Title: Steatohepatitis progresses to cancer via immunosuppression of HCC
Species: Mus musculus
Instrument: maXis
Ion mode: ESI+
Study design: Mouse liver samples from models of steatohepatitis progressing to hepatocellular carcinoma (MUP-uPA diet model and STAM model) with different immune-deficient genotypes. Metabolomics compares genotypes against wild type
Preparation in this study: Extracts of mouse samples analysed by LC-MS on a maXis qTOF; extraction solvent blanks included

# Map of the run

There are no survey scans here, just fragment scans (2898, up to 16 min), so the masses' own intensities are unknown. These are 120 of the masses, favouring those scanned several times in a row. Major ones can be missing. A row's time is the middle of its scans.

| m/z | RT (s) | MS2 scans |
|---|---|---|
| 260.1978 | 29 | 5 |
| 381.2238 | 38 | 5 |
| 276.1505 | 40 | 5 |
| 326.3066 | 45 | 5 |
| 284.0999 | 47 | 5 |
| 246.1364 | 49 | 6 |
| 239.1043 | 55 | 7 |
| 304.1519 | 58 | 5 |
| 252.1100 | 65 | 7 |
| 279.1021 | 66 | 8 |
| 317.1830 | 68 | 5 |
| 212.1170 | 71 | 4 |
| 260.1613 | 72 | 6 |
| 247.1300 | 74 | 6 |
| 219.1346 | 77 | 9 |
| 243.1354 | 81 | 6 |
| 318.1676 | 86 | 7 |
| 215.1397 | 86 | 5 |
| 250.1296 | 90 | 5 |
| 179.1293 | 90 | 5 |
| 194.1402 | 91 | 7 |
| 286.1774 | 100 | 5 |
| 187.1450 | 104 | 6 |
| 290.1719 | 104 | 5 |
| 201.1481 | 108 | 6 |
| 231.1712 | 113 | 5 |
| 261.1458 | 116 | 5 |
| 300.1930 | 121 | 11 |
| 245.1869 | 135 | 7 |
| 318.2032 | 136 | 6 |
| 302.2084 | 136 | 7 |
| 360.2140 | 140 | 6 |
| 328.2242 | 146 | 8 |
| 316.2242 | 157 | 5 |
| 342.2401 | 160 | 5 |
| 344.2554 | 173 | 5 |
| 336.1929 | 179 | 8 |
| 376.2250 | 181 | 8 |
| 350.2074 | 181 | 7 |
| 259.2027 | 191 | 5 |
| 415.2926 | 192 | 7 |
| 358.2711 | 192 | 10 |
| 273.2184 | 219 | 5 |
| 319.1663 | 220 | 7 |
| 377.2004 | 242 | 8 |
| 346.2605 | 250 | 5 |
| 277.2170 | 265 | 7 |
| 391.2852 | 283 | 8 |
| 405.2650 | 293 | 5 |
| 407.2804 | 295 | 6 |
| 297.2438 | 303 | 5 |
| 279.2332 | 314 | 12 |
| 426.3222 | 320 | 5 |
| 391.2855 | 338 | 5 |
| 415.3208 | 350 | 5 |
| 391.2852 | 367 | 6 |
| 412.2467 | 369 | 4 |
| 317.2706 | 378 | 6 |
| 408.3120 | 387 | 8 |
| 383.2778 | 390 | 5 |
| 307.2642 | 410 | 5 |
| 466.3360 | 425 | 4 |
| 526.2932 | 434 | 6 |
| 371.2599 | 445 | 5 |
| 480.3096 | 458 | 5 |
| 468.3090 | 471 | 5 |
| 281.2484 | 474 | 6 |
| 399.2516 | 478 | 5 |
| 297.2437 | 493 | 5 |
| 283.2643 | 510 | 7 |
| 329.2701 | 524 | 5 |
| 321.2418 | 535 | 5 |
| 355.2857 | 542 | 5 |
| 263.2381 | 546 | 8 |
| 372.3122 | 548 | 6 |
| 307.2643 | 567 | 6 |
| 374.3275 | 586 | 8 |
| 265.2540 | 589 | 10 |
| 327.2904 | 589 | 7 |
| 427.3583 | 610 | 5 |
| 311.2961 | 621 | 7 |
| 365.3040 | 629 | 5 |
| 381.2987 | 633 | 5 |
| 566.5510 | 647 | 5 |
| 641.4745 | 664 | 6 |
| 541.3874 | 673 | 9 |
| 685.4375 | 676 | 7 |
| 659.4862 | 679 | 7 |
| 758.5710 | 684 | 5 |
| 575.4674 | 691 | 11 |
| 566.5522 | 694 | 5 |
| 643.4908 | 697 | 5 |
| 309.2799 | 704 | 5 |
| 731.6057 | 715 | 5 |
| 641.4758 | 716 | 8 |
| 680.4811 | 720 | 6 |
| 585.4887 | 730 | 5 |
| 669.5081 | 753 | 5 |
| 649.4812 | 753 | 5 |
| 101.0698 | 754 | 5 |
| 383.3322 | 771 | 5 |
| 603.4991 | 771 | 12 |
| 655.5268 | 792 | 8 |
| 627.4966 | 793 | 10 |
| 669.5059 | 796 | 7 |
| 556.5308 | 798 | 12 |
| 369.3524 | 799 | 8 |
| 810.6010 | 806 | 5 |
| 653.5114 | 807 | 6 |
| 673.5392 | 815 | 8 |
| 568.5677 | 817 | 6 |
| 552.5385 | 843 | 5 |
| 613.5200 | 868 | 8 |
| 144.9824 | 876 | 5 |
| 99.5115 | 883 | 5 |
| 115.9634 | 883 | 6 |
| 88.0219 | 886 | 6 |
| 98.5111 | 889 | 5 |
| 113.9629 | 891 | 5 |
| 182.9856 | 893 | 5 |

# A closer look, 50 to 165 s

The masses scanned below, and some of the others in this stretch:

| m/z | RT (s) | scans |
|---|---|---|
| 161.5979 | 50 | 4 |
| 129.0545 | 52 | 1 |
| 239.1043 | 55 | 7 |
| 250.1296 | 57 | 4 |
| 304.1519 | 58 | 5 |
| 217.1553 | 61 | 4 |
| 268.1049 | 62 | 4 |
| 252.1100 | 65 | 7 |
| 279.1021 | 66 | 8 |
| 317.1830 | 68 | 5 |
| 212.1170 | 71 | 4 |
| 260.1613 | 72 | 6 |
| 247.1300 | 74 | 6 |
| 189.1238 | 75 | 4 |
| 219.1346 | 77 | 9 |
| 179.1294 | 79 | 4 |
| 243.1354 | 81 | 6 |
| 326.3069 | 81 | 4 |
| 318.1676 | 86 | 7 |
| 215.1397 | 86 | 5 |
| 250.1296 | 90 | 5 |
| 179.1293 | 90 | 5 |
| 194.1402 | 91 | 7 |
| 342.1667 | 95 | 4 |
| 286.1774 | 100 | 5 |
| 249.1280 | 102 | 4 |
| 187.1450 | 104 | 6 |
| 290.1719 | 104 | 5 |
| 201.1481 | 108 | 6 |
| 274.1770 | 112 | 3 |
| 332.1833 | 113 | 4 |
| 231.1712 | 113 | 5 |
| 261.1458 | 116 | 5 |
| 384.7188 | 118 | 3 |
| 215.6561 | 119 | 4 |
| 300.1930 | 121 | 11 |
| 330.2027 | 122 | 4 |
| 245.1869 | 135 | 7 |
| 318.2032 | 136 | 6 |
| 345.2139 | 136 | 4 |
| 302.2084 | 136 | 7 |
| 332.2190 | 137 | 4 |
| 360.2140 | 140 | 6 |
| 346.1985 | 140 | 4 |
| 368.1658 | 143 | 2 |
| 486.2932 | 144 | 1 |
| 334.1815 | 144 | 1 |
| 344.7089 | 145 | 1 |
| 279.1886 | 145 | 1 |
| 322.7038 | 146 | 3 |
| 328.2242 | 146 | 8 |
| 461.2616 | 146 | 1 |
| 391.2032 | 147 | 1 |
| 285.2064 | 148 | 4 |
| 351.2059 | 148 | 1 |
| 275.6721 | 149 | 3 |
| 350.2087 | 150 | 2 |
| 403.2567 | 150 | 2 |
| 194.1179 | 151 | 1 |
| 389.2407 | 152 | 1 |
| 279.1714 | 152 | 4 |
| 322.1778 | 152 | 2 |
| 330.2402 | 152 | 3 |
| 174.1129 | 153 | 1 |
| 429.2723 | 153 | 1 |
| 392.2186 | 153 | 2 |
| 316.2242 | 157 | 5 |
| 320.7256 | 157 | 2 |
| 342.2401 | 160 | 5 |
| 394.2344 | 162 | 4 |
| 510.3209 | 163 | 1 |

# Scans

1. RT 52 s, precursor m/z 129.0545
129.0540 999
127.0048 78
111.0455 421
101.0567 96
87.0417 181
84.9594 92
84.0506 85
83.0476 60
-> Likely formula C6H8O3 ([M+H]+, ion C6H9O3+).

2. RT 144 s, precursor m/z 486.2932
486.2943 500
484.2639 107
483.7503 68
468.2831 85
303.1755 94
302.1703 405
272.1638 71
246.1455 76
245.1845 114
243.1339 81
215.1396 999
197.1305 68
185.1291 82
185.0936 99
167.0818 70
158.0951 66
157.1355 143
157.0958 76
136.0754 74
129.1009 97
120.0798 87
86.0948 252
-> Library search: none. No formula scored well. By mass alone: 136.0754 C8H10NO+, 120.0798 C8H10N+.

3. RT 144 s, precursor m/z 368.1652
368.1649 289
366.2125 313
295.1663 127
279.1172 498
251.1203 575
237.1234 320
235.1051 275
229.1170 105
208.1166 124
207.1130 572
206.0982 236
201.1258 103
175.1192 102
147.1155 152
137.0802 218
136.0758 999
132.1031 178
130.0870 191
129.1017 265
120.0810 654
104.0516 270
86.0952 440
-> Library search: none. No formula scored well. By mass alone: 136.0758 C8H10NO+, 120.0810 C8H10N+.

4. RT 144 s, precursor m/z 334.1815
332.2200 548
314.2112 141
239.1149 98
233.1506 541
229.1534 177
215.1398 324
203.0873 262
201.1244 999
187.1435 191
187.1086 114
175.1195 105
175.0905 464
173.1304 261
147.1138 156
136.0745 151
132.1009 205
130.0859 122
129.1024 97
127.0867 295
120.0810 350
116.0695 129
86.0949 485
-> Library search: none. No formula scored well. By mass alone: 130.0859 C6H12NO2+, 129.1024 C6H13N2O+, 127.0867 C6H11N2O+, 120.0810 C8H10N+, 116.0695 C5H10NO2+.

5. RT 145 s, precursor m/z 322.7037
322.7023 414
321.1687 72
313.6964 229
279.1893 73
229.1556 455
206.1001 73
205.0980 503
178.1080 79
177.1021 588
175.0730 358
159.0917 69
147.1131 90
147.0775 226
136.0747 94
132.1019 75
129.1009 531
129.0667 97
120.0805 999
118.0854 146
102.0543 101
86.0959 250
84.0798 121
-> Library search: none. No formula scored well. By mass alone: 120.0805 C8H10N+, 118.0854 C5H12NO2+, 102.0543 C4H8NO2+, 86.0959 C5H12N+, 84.0798 C5H10N+.

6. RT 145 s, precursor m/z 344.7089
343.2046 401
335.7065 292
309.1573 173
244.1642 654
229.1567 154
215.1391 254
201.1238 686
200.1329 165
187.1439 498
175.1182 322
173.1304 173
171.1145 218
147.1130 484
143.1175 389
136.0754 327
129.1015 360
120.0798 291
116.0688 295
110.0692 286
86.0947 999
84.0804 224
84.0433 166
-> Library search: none. No formula scored well. By mass alone: 143.1175 C7H15N2O+, 136.0754 C8H10NO+, 120.0798 C8H10N+, 84.0804 C5H10N+.

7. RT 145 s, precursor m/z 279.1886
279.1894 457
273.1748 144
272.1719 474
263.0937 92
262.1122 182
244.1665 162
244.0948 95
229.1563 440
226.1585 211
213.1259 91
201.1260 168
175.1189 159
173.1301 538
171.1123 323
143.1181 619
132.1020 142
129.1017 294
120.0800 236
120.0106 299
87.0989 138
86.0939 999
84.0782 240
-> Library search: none. No formula scored well. By mass alone: 120.0800 C8H10N+.

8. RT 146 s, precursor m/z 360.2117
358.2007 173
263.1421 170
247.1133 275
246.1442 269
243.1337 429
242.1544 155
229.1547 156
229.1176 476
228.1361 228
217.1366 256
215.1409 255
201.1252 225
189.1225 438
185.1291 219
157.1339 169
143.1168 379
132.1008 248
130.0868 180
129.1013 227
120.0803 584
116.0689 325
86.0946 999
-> Likely formula C16H29N3O6 ([M+H]+, ion C16H30N3O6+). Estimated probability 0.90.
Fragment ions: 120.0803: C8H10N+ | 129.1013: C6H13N2O+ | 130.0868: C6H12NO2+ | 132.1008: C6H14NO2+ | 143.1168: C7H15N2O+ | 157.1339: C8H17N2O+ | 189.1225: C8H17N2O3+ | 215.1409: C13H17N3+• | 229.1176: C10H17N2O4+ | 229.1547: C11H21N2O3+ | 243.1337: C11H19N2O4+ | 246.1442: C10H20N3O4+

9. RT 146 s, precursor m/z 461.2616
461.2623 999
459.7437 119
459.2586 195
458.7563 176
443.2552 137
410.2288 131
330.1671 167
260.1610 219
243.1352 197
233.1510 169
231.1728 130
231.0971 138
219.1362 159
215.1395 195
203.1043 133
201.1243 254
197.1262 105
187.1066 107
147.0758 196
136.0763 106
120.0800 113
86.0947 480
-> Likely formula C20H36N4O8 ([M+H]+, ion C20H37N4O8+). A better scan would help confirm this. Estimated probability 0.75.
Fragment ions: 120.0800: C8H10N+ | 136.0763: C8H10NO+ | 147.0758: C5H11N2O3+ | 187.1066: C8H15N2O3+ | 203.1043: C11H13N3O+• | 215.1395: C10H19N2O3+ | 219.1362: C12H17N3O+• | 231.0971: C9H15N2O5+ | 233.1510: C13H19N3O+• | 243.1352: C14H17N3O+• | 461.2623: C20H37N4O8+ (precursor)

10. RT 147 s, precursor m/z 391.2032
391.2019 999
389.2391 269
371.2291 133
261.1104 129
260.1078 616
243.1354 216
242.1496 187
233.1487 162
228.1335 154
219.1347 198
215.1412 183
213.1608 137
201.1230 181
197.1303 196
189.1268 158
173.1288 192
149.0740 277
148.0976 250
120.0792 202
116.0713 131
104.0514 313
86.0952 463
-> Likely formula C16H30N4O5S ([M+H]+, ion C16H31N4O5S+). Estimated probability 0.85.
Fragment ions: 116.0713: C5H10NO2+ | 149.0740: C5H13N2OS+ | 173.1288: C8H17N2O2+ | 189.1268: C13H17O+ | 201.1230: C9H17N2O3+ | 215.1412: C13H17N3+• | 228.1335: C10H18N3O3+ | 233.1487: C10H21N2O4+ | 242.1496: C11H20N3O3+ | 243.1354: C14H17N3O+• | 391.2019: C16H31N4O5S+ (precursor)
Ranked candidates for C16H30N4O5S [M+H]+: Met-Gln-Leu, CSCCC(N)C(=O)NC(CCC(N)=O)C(=O)NC(CC(C)C)C(=O)O 6% | Met-Gln-Ile, CCC(C)C(NC(=O)C(CCC(N)=O)NC(=O)C(N)CCSC)C(=O)O 5% | none of these 89%

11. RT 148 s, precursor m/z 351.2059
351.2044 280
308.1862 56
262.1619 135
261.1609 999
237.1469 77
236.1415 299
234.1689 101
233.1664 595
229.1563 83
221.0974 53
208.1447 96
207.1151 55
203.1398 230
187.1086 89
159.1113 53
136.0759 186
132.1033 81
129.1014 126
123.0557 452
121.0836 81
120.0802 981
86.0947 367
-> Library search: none. No formula scored well. By mass alone: 136.0759 C8H10NO+, 120.0802 C8H10N+.

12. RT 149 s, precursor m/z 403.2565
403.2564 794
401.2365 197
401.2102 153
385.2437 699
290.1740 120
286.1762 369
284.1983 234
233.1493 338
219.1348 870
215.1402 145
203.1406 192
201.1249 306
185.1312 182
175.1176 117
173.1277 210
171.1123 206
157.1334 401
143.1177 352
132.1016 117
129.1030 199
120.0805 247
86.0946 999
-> Likely formula C18H34N4O6 ([M+H]+, ion C18H35N4O6+). Estimated probability 0.95.
Fragment ions: 120.0805: C8H10N+ | 132.1016: C6H14NO2+ | 143.1177: C7H15N2O+ | 157.1334: C8H17N2O+ | 171.1123: C8H15N2O2+ | 173.1277: C8H17N2O2+ | 175.1176: C6H15N4O2+ | 185.1312: C14H17+ | 201.1249: C12H15N3+• | 203.1406: C12H17N3+• | 215.1402: C13H17N3+• | 233.1493: C10H21N2O4+ | 286.1762: C13H24N3O4+ | 290.1740: C17H24NO3+ | 385.2437: C18H33N4O5+ (H2O lost) | 403.2564: C18H35N4O6+ (precursor)

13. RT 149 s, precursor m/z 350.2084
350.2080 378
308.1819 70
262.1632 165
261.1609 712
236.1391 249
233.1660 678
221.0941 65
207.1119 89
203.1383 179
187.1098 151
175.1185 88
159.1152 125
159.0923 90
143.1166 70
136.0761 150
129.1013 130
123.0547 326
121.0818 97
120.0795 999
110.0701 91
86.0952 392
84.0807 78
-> Likely formula C18H27N3O4 ([M+H]+, ion C18H28N3O4+). Estimated probability 0.78.
Fragment ions: 84.0807: C5H10N+ | 110.0701: C5H8N3+ | 120.0795: C8H10N+ | 123.0547: C6H7N2O+ | 129.1013: C6H13N2O+ | 136.0761: C8H10NO+ | 143.1166: C7H15N2O+ | 159.0923: C10H11N2+ | 187.1098: C11H13N3+• | 203.1383: C9H19N2O3+ | 207.1119: C11H15N2O2+ | 236.1391: C12H18N3O2+ | 350.2080: C18H28N3O4+ (precursor)
Ranked candidates for C18H27N3O4 [M+H]+: Phe-Leu-Ala, CC(C)CC(NC(=O)C(N)Cc1ccccc1)C(=O)NC(C)C(=O)O 13% | Phe-Ile-Ala, CCC(C)C(NC(=O)C(N)Cc1ccccc1)C(=O)NC(C)C(=O)O 12% | Leu-Phe-Ala, CC(C)CC(N)C(=O)NC(Cc1ccccc1)C(=O)NC(C)C(=O)O 9% | COC(=O)CNC(=O)C(CC(C)C)NC(=O)C(N)Cc1ccccc1 (in silico) 3% | none of these 63%

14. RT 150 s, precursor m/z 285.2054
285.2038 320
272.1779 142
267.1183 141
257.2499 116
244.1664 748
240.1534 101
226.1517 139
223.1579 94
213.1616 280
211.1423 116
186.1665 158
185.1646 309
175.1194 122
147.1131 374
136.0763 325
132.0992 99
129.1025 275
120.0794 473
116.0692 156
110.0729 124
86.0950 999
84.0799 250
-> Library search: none. No formula scored well. By mass alone: 84.0799 C5H10N+.

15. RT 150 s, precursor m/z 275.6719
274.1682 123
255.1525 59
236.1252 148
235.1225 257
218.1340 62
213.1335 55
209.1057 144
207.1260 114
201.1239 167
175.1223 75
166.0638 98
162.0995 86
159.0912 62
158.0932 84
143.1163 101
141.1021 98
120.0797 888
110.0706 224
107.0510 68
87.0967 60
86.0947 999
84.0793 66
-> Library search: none. No formula scored well.

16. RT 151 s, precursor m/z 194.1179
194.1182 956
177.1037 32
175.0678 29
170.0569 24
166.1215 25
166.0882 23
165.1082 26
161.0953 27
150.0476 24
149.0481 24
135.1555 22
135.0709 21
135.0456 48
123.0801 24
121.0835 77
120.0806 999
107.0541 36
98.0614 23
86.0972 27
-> Likely formula C11H15NO2 ([M+H]+, ion C11H16NO2+). A better scan would help confirm this. Estimated probability 0.90.
Fragment ions: 120.0806: C8H10N+ (C3H6O2 lost) | 194.1182: C11H16NO2+ (precursor)
Ranked candidates for C11H15NO2 [M+H]+: Ethyl L-phenylalanate, CCOC(=O)C(N)Cc1ccccc1 13% | COCCc1ccc(NC(C)=O)cc1 (in silico) 3% | ethyl 2,3,4,5-tetrahydro-1H-indole-2-carboxylate, CCOC(=O)C1CC2=C(C=CCC2)N1 3% | none of these 81%

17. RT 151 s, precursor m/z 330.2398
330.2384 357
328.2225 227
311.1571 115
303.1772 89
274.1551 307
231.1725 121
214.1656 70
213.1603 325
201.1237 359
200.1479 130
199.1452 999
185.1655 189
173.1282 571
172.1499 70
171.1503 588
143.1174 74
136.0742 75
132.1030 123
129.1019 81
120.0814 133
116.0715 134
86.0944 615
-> Ion formula C16H32N3O4+; adduct and structure open. A better scan would help confirm this.

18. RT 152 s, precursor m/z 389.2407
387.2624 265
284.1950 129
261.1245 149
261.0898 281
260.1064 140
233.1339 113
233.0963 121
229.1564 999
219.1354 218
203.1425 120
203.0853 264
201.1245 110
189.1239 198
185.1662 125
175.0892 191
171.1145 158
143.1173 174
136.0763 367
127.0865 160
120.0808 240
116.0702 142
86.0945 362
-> Likely formula C17H32N4O6 ([M+H]+, ion C17H33N4O6+). Estimated probability 0.87. Likely class: Polypeptides. A better scan would help confirm this.
Fragment ions: 116.0702: C5H10NO2+ | 120.0808: C8H10N+ | 127.0865: C6H11N2O+ | 136.0763: C8H10NO+ | 143.1173: C7H15N2O+ | 203.1425: C14H19O+ | 229.1564: C14H19N3+• | 284.1950: C14H26N3O3+

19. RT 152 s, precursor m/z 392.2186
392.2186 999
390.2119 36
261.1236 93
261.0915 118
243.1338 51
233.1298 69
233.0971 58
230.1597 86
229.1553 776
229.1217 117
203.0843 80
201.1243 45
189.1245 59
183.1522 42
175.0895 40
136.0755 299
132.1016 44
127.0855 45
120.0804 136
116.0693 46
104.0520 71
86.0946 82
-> Tentative composition C20H30N3O5+.

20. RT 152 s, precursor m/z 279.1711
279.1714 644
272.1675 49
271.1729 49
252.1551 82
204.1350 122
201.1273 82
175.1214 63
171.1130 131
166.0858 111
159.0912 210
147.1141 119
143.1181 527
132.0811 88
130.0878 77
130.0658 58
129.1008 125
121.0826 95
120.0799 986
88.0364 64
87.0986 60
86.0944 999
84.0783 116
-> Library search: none. No formula scored well. By mass alone: 159.0912 C10H11N2+, 143.1181 C7H15N2O+, 132.0811 C9H10N+, 120.0799 C8H10N+.

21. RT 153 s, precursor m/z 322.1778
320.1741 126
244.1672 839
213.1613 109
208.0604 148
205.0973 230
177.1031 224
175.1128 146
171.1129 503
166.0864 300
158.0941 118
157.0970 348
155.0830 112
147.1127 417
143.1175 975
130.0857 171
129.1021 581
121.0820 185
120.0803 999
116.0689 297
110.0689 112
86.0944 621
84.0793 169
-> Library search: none. No formula scored well. By mass alone: 166.0864 C9H12NO2+, 157.0970 C7H13N2O2+, 147.1127 C6H15N2O2+, 143.1175 C7H15N2O+, 129.1021 C6H13N2O+, 120.0803 C8H10N+.

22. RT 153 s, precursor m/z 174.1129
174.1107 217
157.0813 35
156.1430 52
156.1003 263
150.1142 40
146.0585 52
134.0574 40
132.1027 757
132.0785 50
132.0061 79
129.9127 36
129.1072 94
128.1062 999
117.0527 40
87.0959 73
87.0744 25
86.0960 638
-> Likely formula C8H15NO3 ([M+H]+, ion C8H16NO3+). A better scan would help confirm this. Estimated probability 0.92.
Fragment ions: 86.0960: C5H12N+ (C3H4O3 lost) | 128.1062: C7H14NO+ (CH2O2 lost) | 174.1107: C8H16NO3+ (precursor)
Ranked candidates for C8H15NO3 [M+H]+: N-acetyl-l-leucine, CC(=O)NC(CC(C)C)C(=O)O 46% | N-Acetyl-allo-isoleucine, CCC(C)C(NC(C)=O)C(=O)O 9% | N-acetyl-d-norleucine, CCCCC(NC(C)=O)C(=O)O 3% | none of these 42%

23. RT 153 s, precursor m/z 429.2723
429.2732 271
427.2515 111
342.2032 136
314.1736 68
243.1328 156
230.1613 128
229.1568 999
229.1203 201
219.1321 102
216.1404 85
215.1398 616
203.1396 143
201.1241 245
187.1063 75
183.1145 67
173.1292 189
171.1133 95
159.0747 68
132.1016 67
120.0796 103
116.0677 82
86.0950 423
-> Tentative composition C20H37N4O6+. A better scan would help confirm this.

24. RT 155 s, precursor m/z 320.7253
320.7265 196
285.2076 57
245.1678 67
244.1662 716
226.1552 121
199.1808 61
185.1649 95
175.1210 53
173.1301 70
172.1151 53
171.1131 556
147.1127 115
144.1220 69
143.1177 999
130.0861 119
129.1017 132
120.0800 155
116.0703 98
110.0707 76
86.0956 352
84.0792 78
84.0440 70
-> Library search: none. No formula scored well. By mass alone: 120.0800 C8H10N+, 116.0703 C5H10NO2+, 110.0707 C5H8N3+, 86.0956 C5H12N+, 84.0440 C4H6NO+.

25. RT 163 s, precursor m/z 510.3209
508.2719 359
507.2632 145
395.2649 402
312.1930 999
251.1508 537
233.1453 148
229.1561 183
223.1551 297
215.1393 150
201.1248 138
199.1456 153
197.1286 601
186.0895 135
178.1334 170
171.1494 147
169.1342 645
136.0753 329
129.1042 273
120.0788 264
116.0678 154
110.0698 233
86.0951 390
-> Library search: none. No formula scored well. By mass alone: 171.1494 C9H19N2O+, 136.0753 C8H10NO+.

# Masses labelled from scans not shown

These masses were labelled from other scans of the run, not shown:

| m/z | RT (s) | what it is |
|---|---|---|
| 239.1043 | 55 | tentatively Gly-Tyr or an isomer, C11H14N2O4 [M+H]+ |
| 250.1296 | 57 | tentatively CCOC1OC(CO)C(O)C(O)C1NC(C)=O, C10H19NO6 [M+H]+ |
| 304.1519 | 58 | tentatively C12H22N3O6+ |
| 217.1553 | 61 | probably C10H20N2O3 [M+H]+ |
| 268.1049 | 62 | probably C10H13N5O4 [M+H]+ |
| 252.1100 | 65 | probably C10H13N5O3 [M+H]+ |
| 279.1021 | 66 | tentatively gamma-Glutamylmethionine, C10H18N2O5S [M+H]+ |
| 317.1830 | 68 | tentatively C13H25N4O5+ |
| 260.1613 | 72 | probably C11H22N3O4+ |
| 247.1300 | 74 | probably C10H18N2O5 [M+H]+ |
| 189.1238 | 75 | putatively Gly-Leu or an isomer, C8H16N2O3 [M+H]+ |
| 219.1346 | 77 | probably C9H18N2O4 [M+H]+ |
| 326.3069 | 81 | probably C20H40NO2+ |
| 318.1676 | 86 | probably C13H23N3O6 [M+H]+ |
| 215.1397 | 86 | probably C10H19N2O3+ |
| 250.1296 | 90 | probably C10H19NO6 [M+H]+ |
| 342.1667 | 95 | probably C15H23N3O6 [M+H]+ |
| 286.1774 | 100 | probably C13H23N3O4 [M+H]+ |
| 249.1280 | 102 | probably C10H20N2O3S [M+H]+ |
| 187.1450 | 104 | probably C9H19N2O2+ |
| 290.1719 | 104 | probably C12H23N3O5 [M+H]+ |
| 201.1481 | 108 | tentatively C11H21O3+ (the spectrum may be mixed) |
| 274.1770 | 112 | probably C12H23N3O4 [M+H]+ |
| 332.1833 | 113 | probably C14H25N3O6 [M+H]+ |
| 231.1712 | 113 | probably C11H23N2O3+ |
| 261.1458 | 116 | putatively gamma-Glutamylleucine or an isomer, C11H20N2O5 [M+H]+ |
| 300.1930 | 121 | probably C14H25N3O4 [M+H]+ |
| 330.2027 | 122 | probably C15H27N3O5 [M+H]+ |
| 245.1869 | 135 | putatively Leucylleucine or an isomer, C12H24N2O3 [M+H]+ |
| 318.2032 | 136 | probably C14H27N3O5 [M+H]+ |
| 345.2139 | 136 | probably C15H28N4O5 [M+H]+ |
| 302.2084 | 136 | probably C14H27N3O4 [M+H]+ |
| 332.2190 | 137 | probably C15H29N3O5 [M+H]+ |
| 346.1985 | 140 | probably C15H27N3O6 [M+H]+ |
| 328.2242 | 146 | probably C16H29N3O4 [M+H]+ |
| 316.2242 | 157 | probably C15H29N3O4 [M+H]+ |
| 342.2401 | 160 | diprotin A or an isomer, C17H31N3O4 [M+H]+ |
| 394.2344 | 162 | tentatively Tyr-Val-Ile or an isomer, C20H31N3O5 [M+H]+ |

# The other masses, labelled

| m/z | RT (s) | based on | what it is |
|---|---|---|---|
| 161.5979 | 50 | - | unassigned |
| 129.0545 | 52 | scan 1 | probably C6H8O3 [M+H]+ |
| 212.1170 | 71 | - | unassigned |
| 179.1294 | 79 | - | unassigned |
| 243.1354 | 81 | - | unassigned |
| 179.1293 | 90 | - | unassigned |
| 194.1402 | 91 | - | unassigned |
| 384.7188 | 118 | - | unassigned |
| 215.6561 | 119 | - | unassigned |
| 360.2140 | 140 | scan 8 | probably C16H29N3O6 [M+H]+ |
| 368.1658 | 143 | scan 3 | unassigned |
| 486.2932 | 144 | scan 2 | unassigned |
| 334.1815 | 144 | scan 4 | unassigned |
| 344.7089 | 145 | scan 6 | unassigned |
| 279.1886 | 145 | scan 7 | unassigned |
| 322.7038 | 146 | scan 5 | unassigned |
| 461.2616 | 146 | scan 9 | probably C20H36N4O8 [M+H]+ |
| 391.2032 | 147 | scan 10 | probably C16H30N4O5S [M+H]+ |
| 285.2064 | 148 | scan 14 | unassigned |
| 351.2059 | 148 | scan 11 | unassigned |
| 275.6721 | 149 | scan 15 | unassigned |
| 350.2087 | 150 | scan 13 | probably C18H27N3O4 [M+H]+ |
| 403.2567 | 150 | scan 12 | probably C18H34N4O6 [M+H]+ |
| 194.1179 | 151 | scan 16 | probably C11H15NO2 [M+H]+ |
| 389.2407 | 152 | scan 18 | probably C17H32N4O6 [M+H]+ |
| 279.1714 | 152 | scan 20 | unassigned |
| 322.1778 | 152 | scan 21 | unassigned |
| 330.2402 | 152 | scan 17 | probably C16H32N3O4+ |
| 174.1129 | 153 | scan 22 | probably C8H15NO3 [M+H]+ |
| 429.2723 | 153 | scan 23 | tentatively C20H37N4O6+ |
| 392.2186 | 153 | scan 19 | tentatively C20H30N3O5+ |
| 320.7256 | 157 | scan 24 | unassigned |
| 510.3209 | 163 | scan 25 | unassigned |